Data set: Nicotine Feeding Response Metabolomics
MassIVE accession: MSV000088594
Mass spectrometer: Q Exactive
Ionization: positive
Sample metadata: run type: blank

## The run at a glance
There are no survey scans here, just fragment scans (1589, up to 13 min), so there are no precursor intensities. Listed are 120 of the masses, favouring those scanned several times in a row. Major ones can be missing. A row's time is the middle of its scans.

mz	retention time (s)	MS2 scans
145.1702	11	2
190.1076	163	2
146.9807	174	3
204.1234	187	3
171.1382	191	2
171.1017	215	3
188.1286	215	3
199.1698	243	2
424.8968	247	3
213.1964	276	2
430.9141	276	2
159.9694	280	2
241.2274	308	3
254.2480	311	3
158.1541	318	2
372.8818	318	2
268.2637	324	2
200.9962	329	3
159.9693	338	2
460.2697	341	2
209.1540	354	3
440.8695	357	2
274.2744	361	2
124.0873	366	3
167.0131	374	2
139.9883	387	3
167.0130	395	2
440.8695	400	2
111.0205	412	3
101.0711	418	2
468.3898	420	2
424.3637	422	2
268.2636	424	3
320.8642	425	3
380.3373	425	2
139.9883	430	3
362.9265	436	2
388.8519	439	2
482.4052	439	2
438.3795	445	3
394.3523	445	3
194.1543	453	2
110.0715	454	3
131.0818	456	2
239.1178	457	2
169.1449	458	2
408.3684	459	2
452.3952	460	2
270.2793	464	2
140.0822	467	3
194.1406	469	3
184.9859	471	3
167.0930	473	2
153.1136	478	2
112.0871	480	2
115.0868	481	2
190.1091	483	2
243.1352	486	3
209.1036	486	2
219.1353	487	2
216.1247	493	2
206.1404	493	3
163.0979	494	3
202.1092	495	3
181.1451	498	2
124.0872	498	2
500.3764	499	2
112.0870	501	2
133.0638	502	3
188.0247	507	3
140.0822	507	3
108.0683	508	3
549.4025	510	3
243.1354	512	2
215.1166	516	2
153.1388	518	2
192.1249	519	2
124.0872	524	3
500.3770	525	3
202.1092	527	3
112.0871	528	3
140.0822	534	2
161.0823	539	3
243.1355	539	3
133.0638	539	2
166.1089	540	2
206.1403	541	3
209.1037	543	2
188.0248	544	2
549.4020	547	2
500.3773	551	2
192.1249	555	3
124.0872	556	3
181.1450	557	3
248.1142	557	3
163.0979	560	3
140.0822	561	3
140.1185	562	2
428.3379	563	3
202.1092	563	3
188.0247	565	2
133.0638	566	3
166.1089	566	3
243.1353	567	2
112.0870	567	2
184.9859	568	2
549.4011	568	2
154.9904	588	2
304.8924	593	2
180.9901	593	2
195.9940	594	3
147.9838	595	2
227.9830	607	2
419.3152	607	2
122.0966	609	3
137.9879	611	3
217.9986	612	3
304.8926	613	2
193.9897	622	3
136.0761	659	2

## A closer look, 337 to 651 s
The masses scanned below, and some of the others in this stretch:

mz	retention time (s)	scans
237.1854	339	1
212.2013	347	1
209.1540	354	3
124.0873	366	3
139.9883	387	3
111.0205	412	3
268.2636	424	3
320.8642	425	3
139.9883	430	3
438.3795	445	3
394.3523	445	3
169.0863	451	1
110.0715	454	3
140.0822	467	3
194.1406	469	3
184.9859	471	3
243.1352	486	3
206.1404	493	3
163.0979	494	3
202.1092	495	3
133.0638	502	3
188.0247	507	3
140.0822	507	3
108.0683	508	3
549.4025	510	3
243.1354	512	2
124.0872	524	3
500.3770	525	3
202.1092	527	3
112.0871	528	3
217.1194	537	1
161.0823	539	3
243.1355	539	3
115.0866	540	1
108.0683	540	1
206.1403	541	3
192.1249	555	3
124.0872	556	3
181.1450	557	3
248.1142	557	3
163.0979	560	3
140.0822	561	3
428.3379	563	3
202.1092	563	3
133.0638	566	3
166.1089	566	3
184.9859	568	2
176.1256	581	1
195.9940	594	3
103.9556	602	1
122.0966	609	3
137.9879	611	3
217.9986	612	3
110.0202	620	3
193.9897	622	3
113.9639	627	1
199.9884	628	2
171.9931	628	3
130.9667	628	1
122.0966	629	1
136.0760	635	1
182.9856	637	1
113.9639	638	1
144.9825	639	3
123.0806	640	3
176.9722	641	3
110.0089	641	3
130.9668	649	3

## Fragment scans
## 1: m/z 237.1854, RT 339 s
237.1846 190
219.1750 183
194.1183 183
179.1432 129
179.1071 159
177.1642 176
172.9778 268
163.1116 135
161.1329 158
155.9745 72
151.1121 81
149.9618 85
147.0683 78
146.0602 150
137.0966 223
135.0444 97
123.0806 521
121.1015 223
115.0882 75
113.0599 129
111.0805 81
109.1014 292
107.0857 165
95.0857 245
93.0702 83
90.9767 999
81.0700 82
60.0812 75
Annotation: C15H25O2+; most likely C15H24O2 as [M+H]+. No structure assigned. Estimated probability 0.95.
Peaks:
  81.0700 C6H9+
  93.0702 C7H9+
  95.0857 C7H11+
  107.0857 C8H11+
  109.1014 C8H13+
  111.0805 C7H11O+
  113.0599 C6H9O2+
  121.1015 C9H13+
  123.0806 C8H11O+
  137.0966 C9H13O+
  151.1121 C10H15O+ loss of C5H10O
  161.1329 C12H17+ loss of C3H8O2
  163.1116 C11H15O+ loss of C4H10O
  177.1642 C13H21+ loss of C2H4O2
  179.1071 C11H15O2+ loss of C4H10
  179.1432 C12H19O+ loss of C3H6O
  219.1750 C15H23O+ loss of H2O
  237.1846 precursor

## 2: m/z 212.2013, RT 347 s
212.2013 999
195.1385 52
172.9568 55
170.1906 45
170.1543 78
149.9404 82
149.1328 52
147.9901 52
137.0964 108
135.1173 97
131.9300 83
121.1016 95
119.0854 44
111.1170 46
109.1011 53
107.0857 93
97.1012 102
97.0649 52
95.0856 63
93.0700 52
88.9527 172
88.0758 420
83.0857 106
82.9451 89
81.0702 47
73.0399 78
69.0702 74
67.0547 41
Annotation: C13H26NO+; most likely C13H25NO as [M+H]+. No structure assigned. Estimated probability 0.78.
Peaks:
  67.0547 C5H7+
  69.0702 C5H9+
  81.0702 C6H9+
  83.0857 C6H11+
  88.0758 C4H10NO+
  93.0700 C7H9+
  95.0856 C7H11+
  97.0649 C6H9O+
  97.1012 C7H13+
  107.0857 C8H11+
  109.1011 C8H13+
  111.1170 C8H15+
  135.1173 C10H15+
  149.1328 C11H17+
  170.1543 C10H20NO+ loss of C3H6
  170.1906 C11H24N+ loss of C2H2O
  212.2013 precursor

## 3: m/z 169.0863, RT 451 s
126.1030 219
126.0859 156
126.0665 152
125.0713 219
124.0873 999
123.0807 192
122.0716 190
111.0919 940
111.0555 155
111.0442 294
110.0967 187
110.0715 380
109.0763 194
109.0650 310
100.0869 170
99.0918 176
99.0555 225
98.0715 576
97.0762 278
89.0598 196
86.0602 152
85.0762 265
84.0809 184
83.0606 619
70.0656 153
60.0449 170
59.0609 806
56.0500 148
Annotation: Precursor loses CH2O2 to 123.0807, C2H4O2 to 109.0650. By mass alone: 125.0713 C6H9N2O+, 123.0807 C8H11O+, 111.0919 C6H11N2+, 111.0555 C5H7N2O+, 111.0442 C6H7O2+, 110.0715 C5H8N3+, 109.0763 C6H9N2+, 109.0650 C7H9O+, 100.0869 C4H10N3+, 99.0918 C5H11N2+, 99.0555 C4H7N2O+, 98.0715 C4H8N3+, 97.0762 C5H9N2+, 89.0598 C4H9O2+, 60.0449 C2H6NO+, 59.0609 C2H7N2+. No formula scored well. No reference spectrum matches.

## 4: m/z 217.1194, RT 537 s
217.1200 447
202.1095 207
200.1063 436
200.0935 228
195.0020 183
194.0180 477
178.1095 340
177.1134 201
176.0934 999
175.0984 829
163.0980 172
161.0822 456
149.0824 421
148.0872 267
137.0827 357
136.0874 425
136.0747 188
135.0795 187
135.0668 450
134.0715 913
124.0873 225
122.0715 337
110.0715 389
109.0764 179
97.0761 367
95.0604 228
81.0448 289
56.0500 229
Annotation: Ion formula probably C10H13N6+. The call may need more than this one scan. Estimated probability 0.73.
Peaks:
  56.0500 C3H6N+
  81.0448 C4H5N2+
  95.0604 C5H7N2+
  97.0761 C5H9N2+
  109.0764 C6H9N2+
  110.0715 C5H8N3+
  122.0715 C6H8N3+ loss of C4H5N3
  124.0873 C6H10N3+ loss of C4H3N3
  134.0715 C7H8N3+ loss of C3H5N3
  135.0668 C6H7N4+ loss of C4H6N2
  135.0795 C7H9N3+•
  136.0874 C7H10N3+ loss of C3H3N3
  137.0827 C6H9N4+ loss of C4H4N2
  148.0872 C8H10N3+ loss of C2H3N3
  149.0824 C7H9N4+ loss of C3H4N2
  161.0822 C8H9N4+ loss of C2H4N2
  163.0980 C8H11N4+ loss of C2H2N2
  175.0984 C9H11N4+ loss of CH2N2
  176.0934 C8H10N5+ loss of C2H3N
  178.1095 C8H12N5+ loss of C2HN
  200.0935 C10H10N5+ loss of NH3
  217.1200 precursor

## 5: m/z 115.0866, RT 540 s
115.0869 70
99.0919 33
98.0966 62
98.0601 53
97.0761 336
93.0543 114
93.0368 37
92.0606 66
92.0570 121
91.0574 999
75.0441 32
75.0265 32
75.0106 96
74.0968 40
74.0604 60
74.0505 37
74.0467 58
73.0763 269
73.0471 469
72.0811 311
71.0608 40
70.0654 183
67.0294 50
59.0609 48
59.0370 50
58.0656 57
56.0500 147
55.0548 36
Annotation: Ion formula probably C5H11N2O+. The call may need more than this one scan.

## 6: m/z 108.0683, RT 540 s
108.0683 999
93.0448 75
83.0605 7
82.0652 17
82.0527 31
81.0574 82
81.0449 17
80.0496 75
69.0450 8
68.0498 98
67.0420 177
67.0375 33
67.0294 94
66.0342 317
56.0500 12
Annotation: Precursor loses HCN to 81.0574. By mass alone: 93.0448 C5H5N2+, 81.0449 C4H5N2+, 80.0496 C5H6N+, 68.0498 C4H6N+, 67.0294 C3H3N2+, 66.0342 C4H4N+. No formula scored well. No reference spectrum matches.

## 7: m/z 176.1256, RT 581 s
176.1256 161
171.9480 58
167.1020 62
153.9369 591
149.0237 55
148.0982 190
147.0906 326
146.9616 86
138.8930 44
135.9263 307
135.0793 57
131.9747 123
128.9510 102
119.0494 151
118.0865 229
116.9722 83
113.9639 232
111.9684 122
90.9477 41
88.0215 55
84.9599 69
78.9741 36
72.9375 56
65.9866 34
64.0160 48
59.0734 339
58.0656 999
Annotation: By mass alone: 118.0865 C5H12NO2+. No formula scored well. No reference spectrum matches.

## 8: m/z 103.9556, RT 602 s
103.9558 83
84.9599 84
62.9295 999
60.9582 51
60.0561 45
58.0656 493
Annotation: Likely inorganic or metal-containing ion. Estimated probability 0.65.

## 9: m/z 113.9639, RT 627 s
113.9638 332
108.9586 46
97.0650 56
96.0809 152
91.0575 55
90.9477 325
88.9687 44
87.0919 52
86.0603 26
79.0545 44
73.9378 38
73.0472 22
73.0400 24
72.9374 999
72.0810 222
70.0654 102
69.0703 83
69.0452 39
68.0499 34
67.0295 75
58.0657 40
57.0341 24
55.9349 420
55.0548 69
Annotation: Likely iron adduct ion: FeC2H4NO+. Estimated probability 0.97.

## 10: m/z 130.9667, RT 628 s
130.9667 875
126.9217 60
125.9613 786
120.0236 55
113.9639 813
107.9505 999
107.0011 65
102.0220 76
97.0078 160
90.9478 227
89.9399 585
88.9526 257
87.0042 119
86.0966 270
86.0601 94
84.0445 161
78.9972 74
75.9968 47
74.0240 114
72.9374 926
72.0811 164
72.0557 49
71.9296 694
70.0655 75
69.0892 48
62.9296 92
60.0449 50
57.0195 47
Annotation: Likely iron adduct ion: FeC2H5NO2+. Estimated probability 0.97.

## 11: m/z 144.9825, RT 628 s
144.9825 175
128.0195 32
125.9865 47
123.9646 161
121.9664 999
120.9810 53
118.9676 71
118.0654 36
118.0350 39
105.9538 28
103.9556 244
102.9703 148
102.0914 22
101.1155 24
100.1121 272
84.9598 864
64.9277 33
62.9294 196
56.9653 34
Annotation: Likely inorganic or metal-containing ion. Estimated probability 0.80.

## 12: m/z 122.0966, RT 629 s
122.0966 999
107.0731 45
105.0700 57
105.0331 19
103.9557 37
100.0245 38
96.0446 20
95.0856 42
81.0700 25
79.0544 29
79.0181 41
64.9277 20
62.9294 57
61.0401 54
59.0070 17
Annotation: The ion is C8H12N+.

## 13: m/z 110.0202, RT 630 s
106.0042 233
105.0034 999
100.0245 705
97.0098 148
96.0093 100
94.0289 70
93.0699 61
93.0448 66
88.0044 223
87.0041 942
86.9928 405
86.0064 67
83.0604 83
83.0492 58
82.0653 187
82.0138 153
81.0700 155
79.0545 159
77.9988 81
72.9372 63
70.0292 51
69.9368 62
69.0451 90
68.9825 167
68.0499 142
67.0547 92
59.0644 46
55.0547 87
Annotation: Likely inorganic or metal-containing ion. Estimated probability 0.65.

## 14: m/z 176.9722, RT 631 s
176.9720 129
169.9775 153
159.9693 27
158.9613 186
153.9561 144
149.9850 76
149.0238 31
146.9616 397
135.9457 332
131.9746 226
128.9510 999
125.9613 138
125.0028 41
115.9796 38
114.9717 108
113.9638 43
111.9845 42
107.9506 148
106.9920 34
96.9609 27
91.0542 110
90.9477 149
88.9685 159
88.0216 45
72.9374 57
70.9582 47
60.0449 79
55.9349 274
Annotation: Likely inorganic or metal-containing ion. Estimated probability 0.80.

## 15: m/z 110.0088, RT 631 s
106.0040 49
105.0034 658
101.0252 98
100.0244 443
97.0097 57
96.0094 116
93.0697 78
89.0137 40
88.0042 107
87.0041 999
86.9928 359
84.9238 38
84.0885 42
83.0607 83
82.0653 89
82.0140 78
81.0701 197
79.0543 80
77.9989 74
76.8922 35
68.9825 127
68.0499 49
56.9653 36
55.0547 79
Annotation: Likely magnesium adduct ion: MgC3H4NO2+. Estimated probability 0.96.

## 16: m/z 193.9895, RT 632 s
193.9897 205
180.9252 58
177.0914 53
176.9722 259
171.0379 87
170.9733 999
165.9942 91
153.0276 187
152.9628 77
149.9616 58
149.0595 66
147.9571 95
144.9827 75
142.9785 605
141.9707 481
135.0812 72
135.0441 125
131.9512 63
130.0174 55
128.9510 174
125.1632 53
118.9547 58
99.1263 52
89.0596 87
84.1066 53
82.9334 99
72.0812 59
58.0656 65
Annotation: Likely inorganic or metal-containing ion. Estimated probability 0.80.

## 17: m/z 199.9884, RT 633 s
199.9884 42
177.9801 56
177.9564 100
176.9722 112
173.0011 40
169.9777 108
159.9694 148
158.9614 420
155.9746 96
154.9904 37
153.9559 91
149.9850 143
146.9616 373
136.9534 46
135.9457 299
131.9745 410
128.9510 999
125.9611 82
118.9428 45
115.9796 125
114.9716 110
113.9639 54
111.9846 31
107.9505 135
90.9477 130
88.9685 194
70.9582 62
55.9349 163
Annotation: Likely inorganic or metal-containing ion. Estimated probability 0.80.

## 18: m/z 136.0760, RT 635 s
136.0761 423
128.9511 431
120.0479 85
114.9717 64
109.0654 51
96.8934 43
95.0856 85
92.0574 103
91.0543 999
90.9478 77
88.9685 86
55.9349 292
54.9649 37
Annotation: Ion formula probably C8H10NO+. This scan alone may not settle the call. Estimated probability 0.89.
Peaks:
  91.0543 C7H7+ loss of CH3NO
  109.0654 C7H9O+ loss of HCN
  136.0761 precursor

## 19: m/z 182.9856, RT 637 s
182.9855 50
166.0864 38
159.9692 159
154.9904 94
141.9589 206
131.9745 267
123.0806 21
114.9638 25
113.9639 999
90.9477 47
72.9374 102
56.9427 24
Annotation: Likely inorganic or metal-containing ion. Estimated probability 0.80.

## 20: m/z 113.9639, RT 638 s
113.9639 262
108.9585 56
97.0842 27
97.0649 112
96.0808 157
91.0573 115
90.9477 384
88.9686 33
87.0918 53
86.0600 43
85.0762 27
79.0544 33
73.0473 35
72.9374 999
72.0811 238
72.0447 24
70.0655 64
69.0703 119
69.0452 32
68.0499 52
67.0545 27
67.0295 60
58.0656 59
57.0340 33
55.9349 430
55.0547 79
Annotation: Likely iron adduct ion: FeC2H4NO+. Estimated probability 0.97.

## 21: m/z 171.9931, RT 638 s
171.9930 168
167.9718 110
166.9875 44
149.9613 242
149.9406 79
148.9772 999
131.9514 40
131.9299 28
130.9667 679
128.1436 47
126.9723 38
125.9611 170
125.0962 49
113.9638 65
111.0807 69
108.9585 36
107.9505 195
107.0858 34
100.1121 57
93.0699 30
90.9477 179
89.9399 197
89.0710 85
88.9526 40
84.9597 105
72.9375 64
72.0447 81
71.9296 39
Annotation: Likely inorganic or metal-containing ion. Estimated probability 0.80.

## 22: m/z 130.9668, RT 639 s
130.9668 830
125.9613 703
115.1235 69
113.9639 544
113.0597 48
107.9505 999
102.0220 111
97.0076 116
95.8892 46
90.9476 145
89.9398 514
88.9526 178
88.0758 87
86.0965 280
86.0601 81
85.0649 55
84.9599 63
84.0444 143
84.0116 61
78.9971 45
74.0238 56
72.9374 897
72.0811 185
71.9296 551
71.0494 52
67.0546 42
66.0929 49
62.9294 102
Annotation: Likely iron adduct ion: FeC2H5NO2+. Estimated probability 0.97.

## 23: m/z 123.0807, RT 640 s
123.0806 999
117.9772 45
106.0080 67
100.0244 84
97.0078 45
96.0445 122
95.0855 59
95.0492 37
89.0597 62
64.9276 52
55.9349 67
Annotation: Ion formula probably C8H11O+.

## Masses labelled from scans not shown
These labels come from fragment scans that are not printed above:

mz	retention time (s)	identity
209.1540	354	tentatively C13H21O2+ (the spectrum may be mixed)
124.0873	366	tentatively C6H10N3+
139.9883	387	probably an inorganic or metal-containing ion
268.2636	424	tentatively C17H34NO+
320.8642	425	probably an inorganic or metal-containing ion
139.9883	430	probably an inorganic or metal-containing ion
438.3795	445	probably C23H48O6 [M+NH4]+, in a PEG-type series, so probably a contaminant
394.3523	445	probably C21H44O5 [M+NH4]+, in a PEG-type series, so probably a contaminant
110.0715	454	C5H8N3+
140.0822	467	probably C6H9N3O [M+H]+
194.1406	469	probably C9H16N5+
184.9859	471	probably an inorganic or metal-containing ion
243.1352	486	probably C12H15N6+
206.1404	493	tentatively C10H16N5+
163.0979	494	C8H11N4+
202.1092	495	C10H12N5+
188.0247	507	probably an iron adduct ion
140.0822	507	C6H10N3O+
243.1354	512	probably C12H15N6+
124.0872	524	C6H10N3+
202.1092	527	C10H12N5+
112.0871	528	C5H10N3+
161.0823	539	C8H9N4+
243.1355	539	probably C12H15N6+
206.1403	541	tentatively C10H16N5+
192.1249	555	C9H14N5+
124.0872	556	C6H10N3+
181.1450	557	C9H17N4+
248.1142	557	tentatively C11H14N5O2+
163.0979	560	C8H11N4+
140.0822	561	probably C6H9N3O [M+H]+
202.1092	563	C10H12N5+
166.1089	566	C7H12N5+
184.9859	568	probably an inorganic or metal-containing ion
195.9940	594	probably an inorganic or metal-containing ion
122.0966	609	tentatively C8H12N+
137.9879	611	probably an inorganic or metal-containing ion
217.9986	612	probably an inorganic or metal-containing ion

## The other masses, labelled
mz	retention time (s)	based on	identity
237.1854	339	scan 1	probably C15H24O2 [M+H]+
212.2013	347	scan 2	probably C13H25NO [M+H]+
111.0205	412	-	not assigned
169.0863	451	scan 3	not assigned
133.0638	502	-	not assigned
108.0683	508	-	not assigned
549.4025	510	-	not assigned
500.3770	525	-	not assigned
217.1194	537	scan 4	tentatively C10H13N6+
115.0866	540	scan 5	tentatively C5H11N2O+
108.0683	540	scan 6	not assigned
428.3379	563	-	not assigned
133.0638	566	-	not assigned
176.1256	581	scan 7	not assigned
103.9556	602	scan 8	probably an inorganic or metal-containing ion
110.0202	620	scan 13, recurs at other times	probably an inorganic or metal-containing ion (perhaps background, or a peak's tail)
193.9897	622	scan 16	probably an inorganic or metal-containing ion
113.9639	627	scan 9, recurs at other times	probably an iron adduct ion (perhaps background, or a peak's tail)
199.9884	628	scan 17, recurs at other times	probably an inorganic or metal-containing ion (perhaps background, or a peak's tail)
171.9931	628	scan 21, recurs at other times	probably an inorganic or metal-containing ion (perhaps background, or a peak's tail)
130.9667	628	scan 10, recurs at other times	probably an iron adduct ion (perhaps background, or a peak's tail)
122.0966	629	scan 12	probably C8H12N+
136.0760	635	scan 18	tentatively C8H10NO+
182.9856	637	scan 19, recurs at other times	probably an inorganic or metal-containing ion (perhaps background, or a peak's tail)
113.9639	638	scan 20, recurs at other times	probably an iron adduct ion (perhaps background, or a peak's tail)
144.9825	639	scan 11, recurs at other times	probably an inorganic or metal-containing ion (perhaps background, or a peak's tail)
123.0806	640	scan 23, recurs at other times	tentatively C8H11O+ (perhaps background, or a peak's tail)
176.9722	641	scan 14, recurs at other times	probably an inorganic or metal-containing ion (perhaps background, or a peak's tail)
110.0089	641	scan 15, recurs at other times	probably a magnesium adduct ion (perhaps background, or a peak's tail)
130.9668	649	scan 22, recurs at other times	probably an iron adduct ion (perhaps background, or a peak's tail)